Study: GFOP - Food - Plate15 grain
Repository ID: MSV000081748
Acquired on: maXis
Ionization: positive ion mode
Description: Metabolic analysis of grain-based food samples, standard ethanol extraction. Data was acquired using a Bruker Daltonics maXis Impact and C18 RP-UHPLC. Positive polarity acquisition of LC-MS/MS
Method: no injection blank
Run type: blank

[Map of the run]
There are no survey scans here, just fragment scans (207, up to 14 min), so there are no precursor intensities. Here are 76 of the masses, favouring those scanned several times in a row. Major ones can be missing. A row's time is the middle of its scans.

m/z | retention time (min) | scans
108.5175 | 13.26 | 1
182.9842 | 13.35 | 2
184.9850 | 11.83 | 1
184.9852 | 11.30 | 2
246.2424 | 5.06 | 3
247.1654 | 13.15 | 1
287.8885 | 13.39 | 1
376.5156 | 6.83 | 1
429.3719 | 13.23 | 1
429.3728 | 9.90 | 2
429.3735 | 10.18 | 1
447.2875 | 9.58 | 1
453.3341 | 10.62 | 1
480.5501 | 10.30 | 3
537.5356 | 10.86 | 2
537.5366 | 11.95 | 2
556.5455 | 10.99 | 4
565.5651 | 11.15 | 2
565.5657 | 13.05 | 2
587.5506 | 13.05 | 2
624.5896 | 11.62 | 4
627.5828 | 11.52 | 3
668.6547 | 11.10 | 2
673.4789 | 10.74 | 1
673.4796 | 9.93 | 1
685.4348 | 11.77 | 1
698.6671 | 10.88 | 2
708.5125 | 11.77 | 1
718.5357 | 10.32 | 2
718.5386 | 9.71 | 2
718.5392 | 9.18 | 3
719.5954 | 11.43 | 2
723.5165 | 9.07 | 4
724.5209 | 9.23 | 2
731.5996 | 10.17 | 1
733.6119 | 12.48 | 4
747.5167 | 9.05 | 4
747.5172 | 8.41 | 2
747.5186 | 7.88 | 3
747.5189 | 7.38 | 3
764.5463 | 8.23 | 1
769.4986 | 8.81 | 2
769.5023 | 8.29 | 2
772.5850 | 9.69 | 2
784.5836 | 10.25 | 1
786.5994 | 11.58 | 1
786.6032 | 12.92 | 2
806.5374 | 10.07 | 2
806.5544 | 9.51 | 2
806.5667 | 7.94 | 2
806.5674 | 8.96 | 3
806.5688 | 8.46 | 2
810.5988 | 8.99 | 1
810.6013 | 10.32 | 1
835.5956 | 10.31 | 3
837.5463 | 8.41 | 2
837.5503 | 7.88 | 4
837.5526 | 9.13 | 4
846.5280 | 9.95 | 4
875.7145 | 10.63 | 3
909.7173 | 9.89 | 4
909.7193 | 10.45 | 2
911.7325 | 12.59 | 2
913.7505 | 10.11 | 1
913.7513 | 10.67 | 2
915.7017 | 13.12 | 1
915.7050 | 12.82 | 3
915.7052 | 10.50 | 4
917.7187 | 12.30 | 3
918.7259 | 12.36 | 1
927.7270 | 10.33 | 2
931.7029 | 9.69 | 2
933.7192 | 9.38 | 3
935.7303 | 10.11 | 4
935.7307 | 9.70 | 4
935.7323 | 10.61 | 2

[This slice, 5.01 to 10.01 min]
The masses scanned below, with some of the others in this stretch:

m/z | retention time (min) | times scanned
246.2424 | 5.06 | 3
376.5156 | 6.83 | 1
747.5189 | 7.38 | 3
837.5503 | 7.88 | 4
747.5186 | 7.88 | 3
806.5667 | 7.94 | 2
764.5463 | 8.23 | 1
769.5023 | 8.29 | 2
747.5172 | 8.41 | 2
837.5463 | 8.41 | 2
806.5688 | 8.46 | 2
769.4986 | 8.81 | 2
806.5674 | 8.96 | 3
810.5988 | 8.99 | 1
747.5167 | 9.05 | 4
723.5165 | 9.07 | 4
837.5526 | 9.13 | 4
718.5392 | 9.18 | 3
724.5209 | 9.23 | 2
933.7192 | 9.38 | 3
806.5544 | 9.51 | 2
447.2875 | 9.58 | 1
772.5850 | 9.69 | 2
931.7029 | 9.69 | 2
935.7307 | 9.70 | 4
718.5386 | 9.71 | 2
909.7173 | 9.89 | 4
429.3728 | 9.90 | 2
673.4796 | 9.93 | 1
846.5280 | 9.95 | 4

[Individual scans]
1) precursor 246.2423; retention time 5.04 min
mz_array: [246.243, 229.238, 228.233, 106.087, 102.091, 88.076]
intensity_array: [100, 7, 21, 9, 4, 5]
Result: Ion formula C14H32NO2+; adduct and structure open. (p = 1.00).
Peaks:
246.243 C14H32NO2+ precursor
228.233 C14H30NO+

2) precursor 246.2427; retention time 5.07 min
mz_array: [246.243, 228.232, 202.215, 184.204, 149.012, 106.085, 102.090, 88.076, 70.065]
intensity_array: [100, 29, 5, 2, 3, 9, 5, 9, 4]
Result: Ion formula C14H32NO2+; adduct and structure open. (p = 1.00).
Peaks:
246.243 C14H32NO2+ precursor
228.232 C14H30NO+

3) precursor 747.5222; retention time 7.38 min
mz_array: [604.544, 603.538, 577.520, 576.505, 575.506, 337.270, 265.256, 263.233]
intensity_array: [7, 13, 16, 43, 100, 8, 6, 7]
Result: Ion C40H76O10P+, likely [M+H]+ of C40H75O10P; structure open. (p = 0.90). Class: Glycerophospholipids.
Peaks:
577.520 C37H69O4+
575.506 C37H67O4+

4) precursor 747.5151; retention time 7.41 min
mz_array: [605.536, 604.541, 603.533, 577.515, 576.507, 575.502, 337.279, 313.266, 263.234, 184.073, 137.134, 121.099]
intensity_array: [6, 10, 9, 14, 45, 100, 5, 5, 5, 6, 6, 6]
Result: Ion C40H76O10P+, likely [M+H]+ of C40H75O10P; structure open. (p = 0.96). Class: Glycerophospholipids.
Peaks:
605.536 C35H73O7+
604.541 C39H72O4+•
603.533 C39H71O4+
575.502 C37H67O4+

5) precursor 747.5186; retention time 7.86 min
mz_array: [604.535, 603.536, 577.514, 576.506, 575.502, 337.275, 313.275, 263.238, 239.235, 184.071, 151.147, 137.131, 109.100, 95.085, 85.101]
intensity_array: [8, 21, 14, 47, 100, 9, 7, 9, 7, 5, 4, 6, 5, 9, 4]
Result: Ion C40H76O10P+, likely [M+H]+ of C40H75O10P; structure open. (p = 0.97). Class: Glycerophospholipids.
Peaks:
603.536 C39H71O4+
575.502 C37H67O4+
337.275 C21H37O3+
313.275 C19H37O3+
263.238 C18H31O+
109.100 C8H13+
95.085 C7H11+
85.101 C6H13+

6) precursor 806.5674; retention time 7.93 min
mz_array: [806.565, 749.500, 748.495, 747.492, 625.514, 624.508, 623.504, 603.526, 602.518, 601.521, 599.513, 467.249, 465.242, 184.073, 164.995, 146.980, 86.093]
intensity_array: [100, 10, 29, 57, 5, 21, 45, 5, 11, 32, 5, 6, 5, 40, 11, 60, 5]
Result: Best ion formula, uncertain: C44H82NNaO8P+. (p = 0.74). Class: Glycerophospholipids.
Peaks:
806.565 C44H82NNaO8P+ precursor
747.492 C41H73NaO8P+

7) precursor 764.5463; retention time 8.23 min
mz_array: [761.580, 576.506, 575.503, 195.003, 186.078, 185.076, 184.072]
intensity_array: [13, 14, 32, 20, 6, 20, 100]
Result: Lipid: PG 34:2 (C40H75O10P, [M+NH4]+).
Peaks:
575.503 C37H67O4+

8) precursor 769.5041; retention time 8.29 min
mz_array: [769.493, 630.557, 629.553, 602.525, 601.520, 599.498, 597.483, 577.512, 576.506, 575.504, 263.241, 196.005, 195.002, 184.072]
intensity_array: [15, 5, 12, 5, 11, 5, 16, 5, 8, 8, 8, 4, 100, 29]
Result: Appears at about the same time as scan 7, and the two masses fit one molecule, C40H75O10P, as [M+NH4]+ there and [M+Na]+ here. So this ion is probably C40H75NaO10P+.
Peaks:
769.493 C40H75NaO10P+ precursor
195.002 C3H9NaO6P+

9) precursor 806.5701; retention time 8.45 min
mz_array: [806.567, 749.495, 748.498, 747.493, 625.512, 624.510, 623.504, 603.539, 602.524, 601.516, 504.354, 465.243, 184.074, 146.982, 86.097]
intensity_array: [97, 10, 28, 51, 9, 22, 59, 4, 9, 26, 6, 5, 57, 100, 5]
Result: Ion formula C46H81NO8P+; adduct and structure open. (p = 0.95). Class: Glycerophospholipids.
Peaks:
747.493 C43H72O8P+
602.524 C35H73NO4P+

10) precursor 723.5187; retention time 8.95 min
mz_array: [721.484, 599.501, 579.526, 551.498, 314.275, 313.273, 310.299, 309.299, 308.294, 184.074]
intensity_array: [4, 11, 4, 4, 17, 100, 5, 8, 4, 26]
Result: Best ion formula, uncertain: C38H76O10P+.
Peaks:
313.273 C19H37O3+

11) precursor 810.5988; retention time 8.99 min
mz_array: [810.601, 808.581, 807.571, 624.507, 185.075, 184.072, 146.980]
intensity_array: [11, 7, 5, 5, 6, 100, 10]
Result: Ion C46H85NO8P+, likely [M+H]+ of C46H84NO8P; structure open. (p = 0.94) Class: Glycerophospholipids.

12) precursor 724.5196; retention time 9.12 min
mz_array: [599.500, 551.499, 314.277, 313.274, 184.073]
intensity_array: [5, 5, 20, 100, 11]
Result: Best ion formula, uncertain: C38H76O10P+.

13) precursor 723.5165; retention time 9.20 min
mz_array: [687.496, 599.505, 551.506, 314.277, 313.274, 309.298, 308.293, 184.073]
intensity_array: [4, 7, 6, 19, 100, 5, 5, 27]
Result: Best ion formula, uncertain: C38H76O10P+.
Peaks:
687.496 C38H72O8P+
313.274 C19H37O3+

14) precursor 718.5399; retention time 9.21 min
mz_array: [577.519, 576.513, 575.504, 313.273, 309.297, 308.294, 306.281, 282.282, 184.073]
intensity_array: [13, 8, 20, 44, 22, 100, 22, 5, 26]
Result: Ion formula C39H77NO8P+; adduct and structure open. (p = 0.95). Class: Glycerophospholipids.
Peaks:
577.519 C37H69O4+
576.513 C33H71NO4P+
575.504 C37H67O4+
313.273 C19H37O3+
308.294 C20H38NO+

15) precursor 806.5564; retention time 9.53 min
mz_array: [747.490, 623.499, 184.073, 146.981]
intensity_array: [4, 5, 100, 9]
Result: Tentatively the lipid PC 38:7 (C46H78NO8P, [M+H]+). What was isolated is the M+2 isotope of that ion. (p = 0.63)

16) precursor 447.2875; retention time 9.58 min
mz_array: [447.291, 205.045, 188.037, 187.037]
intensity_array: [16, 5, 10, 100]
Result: Ion C28H40NaO3+, likely [M+Na]+ of C28H40O3; structure open. (p = 0.91).
Peaks:
447.291 C28H40NaO3+ precursor
187.037 C9H8NaO3+

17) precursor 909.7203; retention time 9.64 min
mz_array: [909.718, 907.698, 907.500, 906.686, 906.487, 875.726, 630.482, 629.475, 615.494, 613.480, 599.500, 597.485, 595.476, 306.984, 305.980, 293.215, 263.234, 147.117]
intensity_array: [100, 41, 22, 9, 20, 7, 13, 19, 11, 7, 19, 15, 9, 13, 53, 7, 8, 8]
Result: Small ions: 147.117 C11H15+.

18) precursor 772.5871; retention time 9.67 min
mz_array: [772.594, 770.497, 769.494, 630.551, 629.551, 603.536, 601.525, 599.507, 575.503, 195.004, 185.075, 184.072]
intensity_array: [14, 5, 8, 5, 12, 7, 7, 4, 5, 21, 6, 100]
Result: Best ion formula, uncertain: C43H83NO8P+.
Peaks:
629.551 C41H73O4+
603.536 C39H71O4+
575.503 C37H67O4+

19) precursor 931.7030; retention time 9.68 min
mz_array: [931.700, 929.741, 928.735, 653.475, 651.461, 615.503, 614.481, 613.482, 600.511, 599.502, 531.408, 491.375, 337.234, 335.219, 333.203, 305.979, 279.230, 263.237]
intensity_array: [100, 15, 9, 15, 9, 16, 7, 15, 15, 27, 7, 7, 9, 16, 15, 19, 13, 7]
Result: Unassigned.

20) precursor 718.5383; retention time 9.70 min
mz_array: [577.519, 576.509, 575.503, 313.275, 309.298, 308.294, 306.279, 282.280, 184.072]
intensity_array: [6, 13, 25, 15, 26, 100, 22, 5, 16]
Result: Ion formula C39H77NO8P+; adduct and structure open. (p = 0.95). Class: Glycerophospholipids.
Peaks:
577.519 C37H69O4+
576.509 C33H71NO4P+
575.503 C37H67O4+
313.275 C19H37O3+
308.294 C20H38NO+
306.279 C20H36NO+
282.280 C18H36NO+

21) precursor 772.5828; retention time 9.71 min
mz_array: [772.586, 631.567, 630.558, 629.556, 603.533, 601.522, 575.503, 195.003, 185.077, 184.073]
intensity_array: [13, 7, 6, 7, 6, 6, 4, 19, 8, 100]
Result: Best ion formula, uncertain: C43H83NO8P+. (p = 0.67).
Peaks:
772.586 C43H83NO8P+ precursor
631.567 C41H75O4+
630.558 C37H77NO4P+
603.533 C39H71O4+
575.503 C37H67O4+

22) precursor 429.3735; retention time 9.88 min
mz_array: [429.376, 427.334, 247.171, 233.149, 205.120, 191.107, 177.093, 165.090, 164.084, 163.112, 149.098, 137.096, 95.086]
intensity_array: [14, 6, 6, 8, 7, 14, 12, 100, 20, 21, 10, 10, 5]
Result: Ion C29H49O2+, likely [M+H]+ of C29H48O2; structure open. (p = 0.72). Class: Prenol lipids.
Peaks:
429.376 C29H49O2+ precursor
191.107 C12H15O2+
165.090 C10H13O2+
163.112 C11H15O+
137.096 C9H13O+
95.086 C7H11+

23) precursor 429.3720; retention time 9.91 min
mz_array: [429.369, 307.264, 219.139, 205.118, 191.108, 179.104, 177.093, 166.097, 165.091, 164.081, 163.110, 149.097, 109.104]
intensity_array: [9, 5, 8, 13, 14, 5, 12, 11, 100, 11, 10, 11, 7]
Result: Ion formula C29H49O2+; adduct and structure open. This scan alone may not settle the call. (p = 0.97).
Peaks:
429.369 C29H49O2+ precursor
307.264 C20H35O2+
219.139 C14H19O2+
165.091 C10H13O2+
149.097 C10H13O+

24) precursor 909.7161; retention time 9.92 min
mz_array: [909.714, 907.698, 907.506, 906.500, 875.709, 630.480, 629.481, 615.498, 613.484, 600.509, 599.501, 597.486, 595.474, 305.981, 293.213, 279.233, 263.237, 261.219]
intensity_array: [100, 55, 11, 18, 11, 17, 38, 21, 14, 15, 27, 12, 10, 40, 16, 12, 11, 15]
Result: Not annotated.

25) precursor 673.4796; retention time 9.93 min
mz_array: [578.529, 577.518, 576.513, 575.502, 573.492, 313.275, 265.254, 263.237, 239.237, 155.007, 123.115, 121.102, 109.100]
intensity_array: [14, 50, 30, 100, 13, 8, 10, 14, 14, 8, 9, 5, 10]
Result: Ion C37H70O8P+, likely [M+H]+ of C37H69O8P; structure open. (p = 0.98). Class: Glycerophospholipids.
Peaks:
577.518 C37H69O4+
576.513 C37H68O4+•
575.502 C37H67O4+
313.275 C19H37O3+
263.237 C18H31O+
239.237 C16H31O+
121.102 C9H13+
109.100 C8H13+

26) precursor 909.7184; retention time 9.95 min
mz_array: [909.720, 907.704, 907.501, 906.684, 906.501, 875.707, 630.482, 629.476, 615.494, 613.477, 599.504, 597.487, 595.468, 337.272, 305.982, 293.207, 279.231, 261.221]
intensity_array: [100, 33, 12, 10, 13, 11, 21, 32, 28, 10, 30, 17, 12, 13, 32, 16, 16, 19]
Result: Not annotated.

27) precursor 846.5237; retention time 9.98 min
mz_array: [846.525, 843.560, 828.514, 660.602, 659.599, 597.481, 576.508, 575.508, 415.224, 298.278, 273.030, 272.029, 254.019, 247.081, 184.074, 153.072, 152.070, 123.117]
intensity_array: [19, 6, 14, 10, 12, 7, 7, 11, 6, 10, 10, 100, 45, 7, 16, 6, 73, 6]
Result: Best ion formula, uncertain: C45H78NNaO10P+. Another ion of the same compound would help confirm this. (p = 0.56).
Peaks:
846.525 C45H78NNaO10P+ precursor
828.514 C45H76NNaO9P+
575.508 C40H65NO+•
272.029 C8H12NNaO6P+
254.019 C8H10NNaO5P+
247.081 C10H15O7+
152.070 C8H10NO2+
123.117 C9H15+

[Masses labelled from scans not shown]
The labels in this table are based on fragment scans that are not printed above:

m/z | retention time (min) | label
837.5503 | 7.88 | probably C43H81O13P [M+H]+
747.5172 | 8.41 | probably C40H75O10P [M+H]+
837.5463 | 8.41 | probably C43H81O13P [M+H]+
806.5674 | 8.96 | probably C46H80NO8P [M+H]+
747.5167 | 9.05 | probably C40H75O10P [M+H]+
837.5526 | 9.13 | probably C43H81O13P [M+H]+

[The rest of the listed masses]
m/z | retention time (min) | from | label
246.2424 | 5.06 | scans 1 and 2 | C14H32NO2+
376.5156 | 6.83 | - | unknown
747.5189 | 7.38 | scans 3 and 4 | probably C40H75O10P [M+H]+
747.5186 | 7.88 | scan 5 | probably C40H75O10P [M+H]+
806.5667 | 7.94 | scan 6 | tentatively C44H82NNaO8P+
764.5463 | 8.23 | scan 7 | PG 34:2 or its isomer BMP, C40H75O10P [M+NH4]+
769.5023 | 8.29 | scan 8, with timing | probably [M+Na]+ of the molecule that gives 764.5463 (PG 34:2 or its isomer BMP)
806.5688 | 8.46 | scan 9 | C46H81NO8P+
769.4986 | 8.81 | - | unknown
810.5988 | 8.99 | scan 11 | probably C46H84NO8P [M+H]+
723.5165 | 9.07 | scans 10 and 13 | tentatively C38H76O10P+
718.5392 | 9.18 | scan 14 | C39H77NO8P+
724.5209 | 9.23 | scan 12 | perhaps an isotope peak of C38H76O10P+
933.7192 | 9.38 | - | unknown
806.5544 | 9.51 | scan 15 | perhaps an isotope peak of C46H79NO8P+
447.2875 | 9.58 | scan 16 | probably C28H40O3 [M+Na]+
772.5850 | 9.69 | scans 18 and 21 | tentatively C43H83NO8P+
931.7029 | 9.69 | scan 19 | unknown
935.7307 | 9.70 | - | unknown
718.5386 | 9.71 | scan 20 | C39H77NO8P+
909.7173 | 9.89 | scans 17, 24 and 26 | unknown
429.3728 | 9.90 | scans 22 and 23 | probably C29H48O2 [M+H]+
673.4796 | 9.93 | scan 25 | probably C37H69O8P [M+H]+
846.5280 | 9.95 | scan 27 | tentatively C45H78NNaO10P+

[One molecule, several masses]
- At 8.23 min, 2 masses probably come from one molecule, PG 34:2 or its isomer BMP (C40H75O10P): 764.5463 [M+NH4]+ and 769.5023 [M+Na]+.